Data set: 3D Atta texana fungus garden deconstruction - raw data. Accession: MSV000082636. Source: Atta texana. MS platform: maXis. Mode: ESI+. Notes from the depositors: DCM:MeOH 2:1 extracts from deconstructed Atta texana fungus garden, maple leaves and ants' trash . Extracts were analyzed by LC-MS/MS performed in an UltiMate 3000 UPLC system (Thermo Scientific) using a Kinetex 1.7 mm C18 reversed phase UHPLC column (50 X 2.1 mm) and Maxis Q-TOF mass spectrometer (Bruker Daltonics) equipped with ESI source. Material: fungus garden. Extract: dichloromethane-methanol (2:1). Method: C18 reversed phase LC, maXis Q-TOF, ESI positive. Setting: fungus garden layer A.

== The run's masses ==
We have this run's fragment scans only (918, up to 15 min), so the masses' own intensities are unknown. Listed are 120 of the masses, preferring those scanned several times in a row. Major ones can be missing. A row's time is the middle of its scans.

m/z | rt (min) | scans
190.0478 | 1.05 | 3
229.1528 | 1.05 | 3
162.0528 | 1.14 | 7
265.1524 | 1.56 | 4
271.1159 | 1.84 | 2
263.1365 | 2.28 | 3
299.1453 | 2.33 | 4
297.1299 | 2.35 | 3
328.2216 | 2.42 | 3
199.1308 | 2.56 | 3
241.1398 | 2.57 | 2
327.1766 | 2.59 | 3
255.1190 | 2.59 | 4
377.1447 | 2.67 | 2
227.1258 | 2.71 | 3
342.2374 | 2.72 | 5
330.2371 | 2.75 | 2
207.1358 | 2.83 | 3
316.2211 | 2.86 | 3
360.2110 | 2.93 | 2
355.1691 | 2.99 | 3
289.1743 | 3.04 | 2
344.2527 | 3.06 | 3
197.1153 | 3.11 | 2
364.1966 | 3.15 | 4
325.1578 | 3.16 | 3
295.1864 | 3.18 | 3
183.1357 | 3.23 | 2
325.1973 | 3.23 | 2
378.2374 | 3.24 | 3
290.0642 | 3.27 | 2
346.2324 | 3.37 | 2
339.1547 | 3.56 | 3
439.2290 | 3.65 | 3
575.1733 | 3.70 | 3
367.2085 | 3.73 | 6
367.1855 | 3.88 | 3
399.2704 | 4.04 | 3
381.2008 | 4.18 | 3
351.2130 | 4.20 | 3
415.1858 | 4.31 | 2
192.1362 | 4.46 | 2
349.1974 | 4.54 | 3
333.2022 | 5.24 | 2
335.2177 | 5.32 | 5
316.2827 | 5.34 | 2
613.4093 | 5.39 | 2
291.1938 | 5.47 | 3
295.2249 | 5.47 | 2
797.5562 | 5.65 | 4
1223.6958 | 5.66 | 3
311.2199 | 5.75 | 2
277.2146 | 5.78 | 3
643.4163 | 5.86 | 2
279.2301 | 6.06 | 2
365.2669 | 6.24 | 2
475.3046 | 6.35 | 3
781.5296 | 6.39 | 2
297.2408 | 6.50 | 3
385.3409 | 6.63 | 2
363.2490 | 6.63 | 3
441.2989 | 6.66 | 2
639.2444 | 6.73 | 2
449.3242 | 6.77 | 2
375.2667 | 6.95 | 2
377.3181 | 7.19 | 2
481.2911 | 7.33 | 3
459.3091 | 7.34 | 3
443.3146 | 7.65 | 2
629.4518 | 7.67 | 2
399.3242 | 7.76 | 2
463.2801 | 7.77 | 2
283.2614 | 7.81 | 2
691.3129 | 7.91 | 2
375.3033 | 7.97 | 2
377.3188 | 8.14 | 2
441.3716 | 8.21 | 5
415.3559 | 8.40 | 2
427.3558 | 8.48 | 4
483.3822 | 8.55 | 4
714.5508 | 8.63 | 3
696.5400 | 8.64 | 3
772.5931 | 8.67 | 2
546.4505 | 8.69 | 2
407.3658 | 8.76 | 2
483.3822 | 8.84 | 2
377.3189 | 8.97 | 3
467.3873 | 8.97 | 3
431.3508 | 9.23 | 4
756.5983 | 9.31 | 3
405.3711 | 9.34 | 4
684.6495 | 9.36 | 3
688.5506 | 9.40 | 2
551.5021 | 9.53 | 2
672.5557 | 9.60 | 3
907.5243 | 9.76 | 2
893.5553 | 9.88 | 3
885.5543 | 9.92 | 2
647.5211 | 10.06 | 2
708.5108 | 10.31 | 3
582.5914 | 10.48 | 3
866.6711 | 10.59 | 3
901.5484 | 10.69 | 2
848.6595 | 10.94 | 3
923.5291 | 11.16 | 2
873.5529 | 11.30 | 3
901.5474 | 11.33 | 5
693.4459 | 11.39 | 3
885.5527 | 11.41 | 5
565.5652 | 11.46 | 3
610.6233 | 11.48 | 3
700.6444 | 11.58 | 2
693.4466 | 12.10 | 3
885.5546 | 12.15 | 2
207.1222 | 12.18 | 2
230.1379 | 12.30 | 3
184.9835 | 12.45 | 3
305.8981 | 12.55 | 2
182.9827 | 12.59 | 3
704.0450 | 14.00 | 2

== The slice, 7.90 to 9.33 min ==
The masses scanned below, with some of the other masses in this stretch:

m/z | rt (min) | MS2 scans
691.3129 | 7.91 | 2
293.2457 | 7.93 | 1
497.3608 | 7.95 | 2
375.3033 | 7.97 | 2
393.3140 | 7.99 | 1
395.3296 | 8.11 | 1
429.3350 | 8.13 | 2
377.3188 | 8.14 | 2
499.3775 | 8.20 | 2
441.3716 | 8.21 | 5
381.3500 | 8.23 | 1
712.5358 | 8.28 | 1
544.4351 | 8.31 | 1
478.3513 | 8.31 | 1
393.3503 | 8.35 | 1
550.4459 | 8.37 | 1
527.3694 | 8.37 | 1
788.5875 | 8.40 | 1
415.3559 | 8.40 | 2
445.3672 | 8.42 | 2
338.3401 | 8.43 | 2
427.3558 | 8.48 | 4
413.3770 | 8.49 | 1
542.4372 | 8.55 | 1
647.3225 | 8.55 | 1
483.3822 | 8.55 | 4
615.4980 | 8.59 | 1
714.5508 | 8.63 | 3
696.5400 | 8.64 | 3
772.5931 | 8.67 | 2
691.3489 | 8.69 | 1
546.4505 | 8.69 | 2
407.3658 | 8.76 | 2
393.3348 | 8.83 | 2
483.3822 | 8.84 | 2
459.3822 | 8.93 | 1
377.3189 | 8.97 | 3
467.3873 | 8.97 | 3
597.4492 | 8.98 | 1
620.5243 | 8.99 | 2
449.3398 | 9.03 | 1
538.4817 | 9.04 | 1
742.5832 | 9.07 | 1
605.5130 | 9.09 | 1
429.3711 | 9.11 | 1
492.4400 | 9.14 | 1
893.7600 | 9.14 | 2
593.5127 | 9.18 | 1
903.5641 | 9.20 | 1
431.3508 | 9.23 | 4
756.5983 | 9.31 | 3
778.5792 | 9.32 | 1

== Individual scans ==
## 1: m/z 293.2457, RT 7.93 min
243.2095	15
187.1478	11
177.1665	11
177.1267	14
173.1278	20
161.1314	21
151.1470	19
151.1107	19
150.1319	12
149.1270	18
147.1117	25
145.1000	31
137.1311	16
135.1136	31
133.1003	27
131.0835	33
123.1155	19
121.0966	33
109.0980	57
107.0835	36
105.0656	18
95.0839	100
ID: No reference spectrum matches. Formula: undetermined. Small ions: 133.1003 C10H13+.

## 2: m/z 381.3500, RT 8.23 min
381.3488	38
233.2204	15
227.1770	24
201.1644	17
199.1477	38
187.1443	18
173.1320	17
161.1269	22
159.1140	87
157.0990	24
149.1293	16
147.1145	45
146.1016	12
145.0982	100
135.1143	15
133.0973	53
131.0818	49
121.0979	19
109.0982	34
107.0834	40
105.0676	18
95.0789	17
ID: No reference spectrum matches. Formula: undetermined. Small ions: 173.1320 C13H17+, 133.0973 C5H13N2O2+.

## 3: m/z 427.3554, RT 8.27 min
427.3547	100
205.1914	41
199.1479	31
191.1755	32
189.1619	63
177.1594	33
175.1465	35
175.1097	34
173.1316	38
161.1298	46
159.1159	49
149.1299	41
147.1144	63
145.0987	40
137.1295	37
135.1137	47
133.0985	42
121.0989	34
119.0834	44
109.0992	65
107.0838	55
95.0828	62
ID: Best ion formula, uncertain: C29H47O2+. A better scan would help confirm this. Much of the strong signal is not assigned to this ion.

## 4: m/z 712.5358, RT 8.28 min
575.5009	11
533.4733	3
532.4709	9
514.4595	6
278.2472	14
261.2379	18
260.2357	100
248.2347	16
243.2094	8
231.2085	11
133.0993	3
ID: Tentatively the lipid HexCer 34:3;O3 (C40H73NO9, [M+H]+). Confidence 0.59.
Annotated peaks: 243.2094 = C18H27+ | 260.2357 = C18H30N+ | 278.2472 = C18H32NO+ | 514.4595 = C34H60NO2+ | 532.4709 = C34H62NO3+ | 575.5009 = C37H67O4+

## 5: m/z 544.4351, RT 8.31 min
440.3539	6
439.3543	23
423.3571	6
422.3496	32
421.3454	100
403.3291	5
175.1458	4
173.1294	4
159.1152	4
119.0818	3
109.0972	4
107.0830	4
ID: C34H58NO4+; most likely C34H54O4 as [M+NH4]+. No structure assigned. Much of the strong signal is not assigned to this ion.

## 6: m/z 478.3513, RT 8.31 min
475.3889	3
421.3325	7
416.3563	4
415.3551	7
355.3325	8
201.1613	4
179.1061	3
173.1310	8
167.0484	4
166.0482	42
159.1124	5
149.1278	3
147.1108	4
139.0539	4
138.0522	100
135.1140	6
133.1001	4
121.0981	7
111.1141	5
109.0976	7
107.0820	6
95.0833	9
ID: Ion formula C28H48NO5+; adduct and structure open. A better scan would help confirm this. Confidence 0.95.
Annotated peaks: 421.3325 = C26H45O4+

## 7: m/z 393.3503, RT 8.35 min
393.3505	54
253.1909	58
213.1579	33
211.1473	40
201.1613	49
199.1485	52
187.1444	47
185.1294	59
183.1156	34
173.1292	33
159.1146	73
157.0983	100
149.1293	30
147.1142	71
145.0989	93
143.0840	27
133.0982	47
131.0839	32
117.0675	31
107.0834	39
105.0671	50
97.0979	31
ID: Best ion formula, uncertain: C29H45+. A better scan would help confirm this. Much of the strong signal is not assigned to this ion.

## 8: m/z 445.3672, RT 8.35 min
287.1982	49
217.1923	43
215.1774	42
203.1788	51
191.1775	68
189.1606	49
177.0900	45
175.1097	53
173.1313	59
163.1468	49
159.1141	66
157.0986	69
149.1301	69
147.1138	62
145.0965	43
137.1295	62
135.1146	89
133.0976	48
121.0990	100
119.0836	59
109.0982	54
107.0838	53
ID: C29H49O3+; most likely C29H48O3 as [M+H]+. No structure assigned. Much of the strong signal is not assigned to this ion.

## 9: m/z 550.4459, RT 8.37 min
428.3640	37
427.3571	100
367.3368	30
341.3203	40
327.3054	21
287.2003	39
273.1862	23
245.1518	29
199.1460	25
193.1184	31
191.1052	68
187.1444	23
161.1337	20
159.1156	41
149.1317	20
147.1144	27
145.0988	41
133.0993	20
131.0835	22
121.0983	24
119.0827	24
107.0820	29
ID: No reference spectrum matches. Formula: undetermined. Small ions: 149.1317 C11H17+.

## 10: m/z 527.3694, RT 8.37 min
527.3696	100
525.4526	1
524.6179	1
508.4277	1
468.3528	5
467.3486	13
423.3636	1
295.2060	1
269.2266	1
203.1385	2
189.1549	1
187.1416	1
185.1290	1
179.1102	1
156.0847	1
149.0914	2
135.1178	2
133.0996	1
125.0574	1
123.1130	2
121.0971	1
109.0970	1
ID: Best ion formula, uncertain: C31H52NaO5+.

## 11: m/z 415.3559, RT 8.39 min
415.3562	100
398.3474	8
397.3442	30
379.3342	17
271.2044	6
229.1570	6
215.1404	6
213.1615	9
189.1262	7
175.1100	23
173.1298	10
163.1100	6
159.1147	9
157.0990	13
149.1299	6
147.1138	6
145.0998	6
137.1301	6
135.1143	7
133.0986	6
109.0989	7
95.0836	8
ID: Ion formula C28H47O2+; adduct and structure open. A better scan would help confirm this.

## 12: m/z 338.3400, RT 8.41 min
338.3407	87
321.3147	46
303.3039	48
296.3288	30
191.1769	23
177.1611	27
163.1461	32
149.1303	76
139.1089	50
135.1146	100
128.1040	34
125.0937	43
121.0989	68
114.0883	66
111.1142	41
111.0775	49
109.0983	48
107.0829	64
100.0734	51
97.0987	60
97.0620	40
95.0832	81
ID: Ion formula C22H44NO+; adduct and structure open. A better scan would help confirm this. Much of the strong signal is not assigned to this ion.

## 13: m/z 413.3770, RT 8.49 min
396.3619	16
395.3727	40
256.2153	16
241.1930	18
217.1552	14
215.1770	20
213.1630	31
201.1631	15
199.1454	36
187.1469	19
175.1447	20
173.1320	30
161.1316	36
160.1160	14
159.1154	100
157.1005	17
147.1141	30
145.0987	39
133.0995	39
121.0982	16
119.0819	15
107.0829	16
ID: Ion formula C29H49O+; adduct and structure open. A better scan would help confirm this. Much of the strong signal is not assigned to this ion.

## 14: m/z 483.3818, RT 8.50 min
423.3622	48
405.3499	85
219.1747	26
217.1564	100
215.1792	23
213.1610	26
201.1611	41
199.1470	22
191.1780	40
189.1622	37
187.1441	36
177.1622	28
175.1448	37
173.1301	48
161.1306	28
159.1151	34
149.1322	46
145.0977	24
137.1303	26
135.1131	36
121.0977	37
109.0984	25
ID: C32H51O3+; most likely C32H50O3 as [M+H]+. No structure assigned. Much of the strong signal is not assigned to this ion.

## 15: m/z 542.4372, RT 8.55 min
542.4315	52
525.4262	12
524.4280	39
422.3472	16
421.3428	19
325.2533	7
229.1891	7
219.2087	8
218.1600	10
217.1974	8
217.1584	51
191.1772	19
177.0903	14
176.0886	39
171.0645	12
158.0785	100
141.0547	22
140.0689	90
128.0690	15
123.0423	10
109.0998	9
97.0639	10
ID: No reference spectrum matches. Ranked ion formulas (unconfirmed): C29H61NNaO6+ 0.09. Losses from the precursor: H2O to 524.4280. Small ions: 141.0547 C7H9O3+.

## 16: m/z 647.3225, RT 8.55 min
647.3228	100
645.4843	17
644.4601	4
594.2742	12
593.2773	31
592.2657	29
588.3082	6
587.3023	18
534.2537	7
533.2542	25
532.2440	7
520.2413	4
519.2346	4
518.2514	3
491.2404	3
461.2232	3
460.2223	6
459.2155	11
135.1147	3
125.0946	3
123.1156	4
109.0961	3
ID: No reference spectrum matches. Formula: undetermined. Losses from the precursor: C2H4O2 to 587.3023.

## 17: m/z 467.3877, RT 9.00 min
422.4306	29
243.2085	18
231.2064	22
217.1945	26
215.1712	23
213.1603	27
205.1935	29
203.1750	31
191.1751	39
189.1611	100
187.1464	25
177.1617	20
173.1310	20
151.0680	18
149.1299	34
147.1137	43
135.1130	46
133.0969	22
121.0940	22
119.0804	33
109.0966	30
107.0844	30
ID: Ion formula C32H51O2+; adduct and structure open. Much of the strong signal is not assigned to this ion.

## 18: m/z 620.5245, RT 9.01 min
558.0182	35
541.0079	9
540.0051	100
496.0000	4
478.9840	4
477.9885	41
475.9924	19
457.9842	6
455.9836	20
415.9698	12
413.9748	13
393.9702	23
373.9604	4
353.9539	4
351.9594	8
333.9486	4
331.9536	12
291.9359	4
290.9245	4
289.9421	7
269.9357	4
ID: Best ion formula, uncertain: C38H70NO5+. Much of the strong signal is not assigned to this ion.

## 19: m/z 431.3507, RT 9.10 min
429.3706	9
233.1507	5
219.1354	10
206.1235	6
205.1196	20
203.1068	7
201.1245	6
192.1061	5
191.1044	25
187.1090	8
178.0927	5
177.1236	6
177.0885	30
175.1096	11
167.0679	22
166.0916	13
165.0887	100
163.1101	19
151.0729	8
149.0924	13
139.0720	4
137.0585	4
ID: Best ion formula, uncertain: C28H47O3+. A better scan would help confirm this. Much of the strong signal is not assigned to this ion.

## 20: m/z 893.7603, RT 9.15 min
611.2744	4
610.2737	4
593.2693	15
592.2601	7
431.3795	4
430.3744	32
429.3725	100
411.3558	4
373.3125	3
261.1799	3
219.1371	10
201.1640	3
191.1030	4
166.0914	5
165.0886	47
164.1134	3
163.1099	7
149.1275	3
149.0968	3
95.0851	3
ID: Best ion formula, uncertain: C58H101O6+. A better scan would help confirm this. Confidence 0.81.
Annotated peaks: 219.1371 = C14H19O2+ | 429.3725 = C29H49O2+

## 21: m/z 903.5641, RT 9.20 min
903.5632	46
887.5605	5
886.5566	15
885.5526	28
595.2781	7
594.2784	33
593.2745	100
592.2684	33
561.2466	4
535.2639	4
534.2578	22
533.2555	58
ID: Best ion formula, uncertain: C55H75N4O7+. Confidence 0.63.
Annotated peaks: 592.2684 = C37H38NO6+ | 593.2745 = C35H37N4O5+ | 885.5526 = C55H73N4O6+ | 886.5566 = C55H74N4O6+• | 903.5632 = C55H75N4O7+ precursor

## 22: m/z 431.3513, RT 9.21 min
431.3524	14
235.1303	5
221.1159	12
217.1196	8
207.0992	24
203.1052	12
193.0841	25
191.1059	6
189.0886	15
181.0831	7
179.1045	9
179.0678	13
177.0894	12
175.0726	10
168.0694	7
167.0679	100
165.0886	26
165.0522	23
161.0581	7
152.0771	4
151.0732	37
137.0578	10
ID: Best ion formula, uncertain: C28H47O3+. A better scan would help confirm this. Much of the strong signal is not assigned to this ion.

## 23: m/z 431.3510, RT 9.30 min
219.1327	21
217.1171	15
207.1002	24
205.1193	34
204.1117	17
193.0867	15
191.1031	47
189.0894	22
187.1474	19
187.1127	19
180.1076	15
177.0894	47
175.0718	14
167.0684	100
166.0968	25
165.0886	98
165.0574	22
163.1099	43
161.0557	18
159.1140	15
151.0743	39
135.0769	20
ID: Best ion formula, uncertain: C28H47O3+. A better scan would help confirm this. Much of the strong signal is not assigned to this ion.

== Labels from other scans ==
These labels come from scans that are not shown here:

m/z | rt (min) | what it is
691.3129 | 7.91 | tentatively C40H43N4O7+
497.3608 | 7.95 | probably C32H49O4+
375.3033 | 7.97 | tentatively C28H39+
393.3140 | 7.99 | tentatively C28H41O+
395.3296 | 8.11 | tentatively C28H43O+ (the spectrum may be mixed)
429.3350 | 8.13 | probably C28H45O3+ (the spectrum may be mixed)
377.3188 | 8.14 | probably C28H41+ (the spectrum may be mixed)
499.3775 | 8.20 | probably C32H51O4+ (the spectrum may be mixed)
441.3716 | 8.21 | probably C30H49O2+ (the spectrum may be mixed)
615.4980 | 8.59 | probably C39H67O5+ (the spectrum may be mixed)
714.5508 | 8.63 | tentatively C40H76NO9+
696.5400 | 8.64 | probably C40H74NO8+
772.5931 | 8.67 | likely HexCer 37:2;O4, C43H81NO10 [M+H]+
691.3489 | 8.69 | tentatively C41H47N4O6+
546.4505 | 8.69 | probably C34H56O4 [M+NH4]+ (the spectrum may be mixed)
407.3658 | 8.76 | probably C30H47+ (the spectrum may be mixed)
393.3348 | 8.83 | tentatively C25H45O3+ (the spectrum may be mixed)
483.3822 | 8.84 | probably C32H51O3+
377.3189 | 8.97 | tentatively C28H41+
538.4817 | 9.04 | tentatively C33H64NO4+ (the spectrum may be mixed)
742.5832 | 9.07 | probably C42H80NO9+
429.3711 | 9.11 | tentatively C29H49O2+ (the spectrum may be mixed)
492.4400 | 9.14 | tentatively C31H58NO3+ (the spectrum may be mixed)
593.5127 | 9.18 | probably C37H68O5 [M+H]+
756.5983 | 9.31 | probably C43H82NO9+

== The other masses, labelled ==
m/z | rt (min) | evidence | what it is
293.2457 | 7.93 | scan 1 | no label
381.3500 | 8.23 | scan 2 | no label
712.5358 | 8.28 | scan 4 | tentatively HexCer 34:3;O3, C40H73NO9 [M+H]+
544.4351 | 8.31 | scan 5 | probably C34H54O4 [M+NH4]+ (the spectrum may be mixed)
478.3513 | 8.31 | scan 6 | probably C28H48NO5+
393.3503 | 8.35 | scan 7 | tentatively C29H45+ (the spectrum may be mixed)
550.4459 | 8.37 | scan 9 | no label
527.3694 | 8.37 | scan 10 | tentatively C31H52NaO5+
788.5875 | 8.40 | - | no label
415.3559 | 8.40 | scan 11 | probably C28H47O2+
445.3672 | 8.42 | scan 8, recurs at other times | probably C29H48O3 [M+H]+ (the spectrum may be mixed) (perhaps background, or a peak's tail)
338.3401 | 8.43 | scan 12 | probably C22H44NO+ (the spectrum may be mixed)
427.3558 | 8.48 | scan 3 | tentatively C29H47O2+ (the spectrum may be mixed)
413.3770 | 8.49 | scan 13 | probably C29H49O+ (the spectrum may be mixed)
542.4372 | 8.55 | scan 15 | no label
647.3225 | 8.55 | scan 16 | no label
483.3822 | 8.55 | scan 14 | probably C32H50O3 [M+H]+ (the spectrum may be mixed)
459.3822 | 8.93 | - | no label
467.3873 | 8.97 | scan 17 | probably C32H51O2+ (the spectrum may be mixed)
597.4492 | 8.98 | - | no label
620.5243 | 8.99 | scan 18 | tentatively C38H70NO5+ (the spectrum may be mixed)
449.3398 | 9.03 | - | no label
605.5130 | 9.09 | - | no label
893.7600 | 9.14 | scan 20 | tentatively C58H101O6+
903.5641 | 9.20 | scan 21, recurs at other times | tentatively C55H75N4O7+ (perhaps background, or a peak's tail)
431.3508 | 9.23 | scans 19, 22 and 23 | tentatively C28H47O3+ (the spectrum may be mixed)
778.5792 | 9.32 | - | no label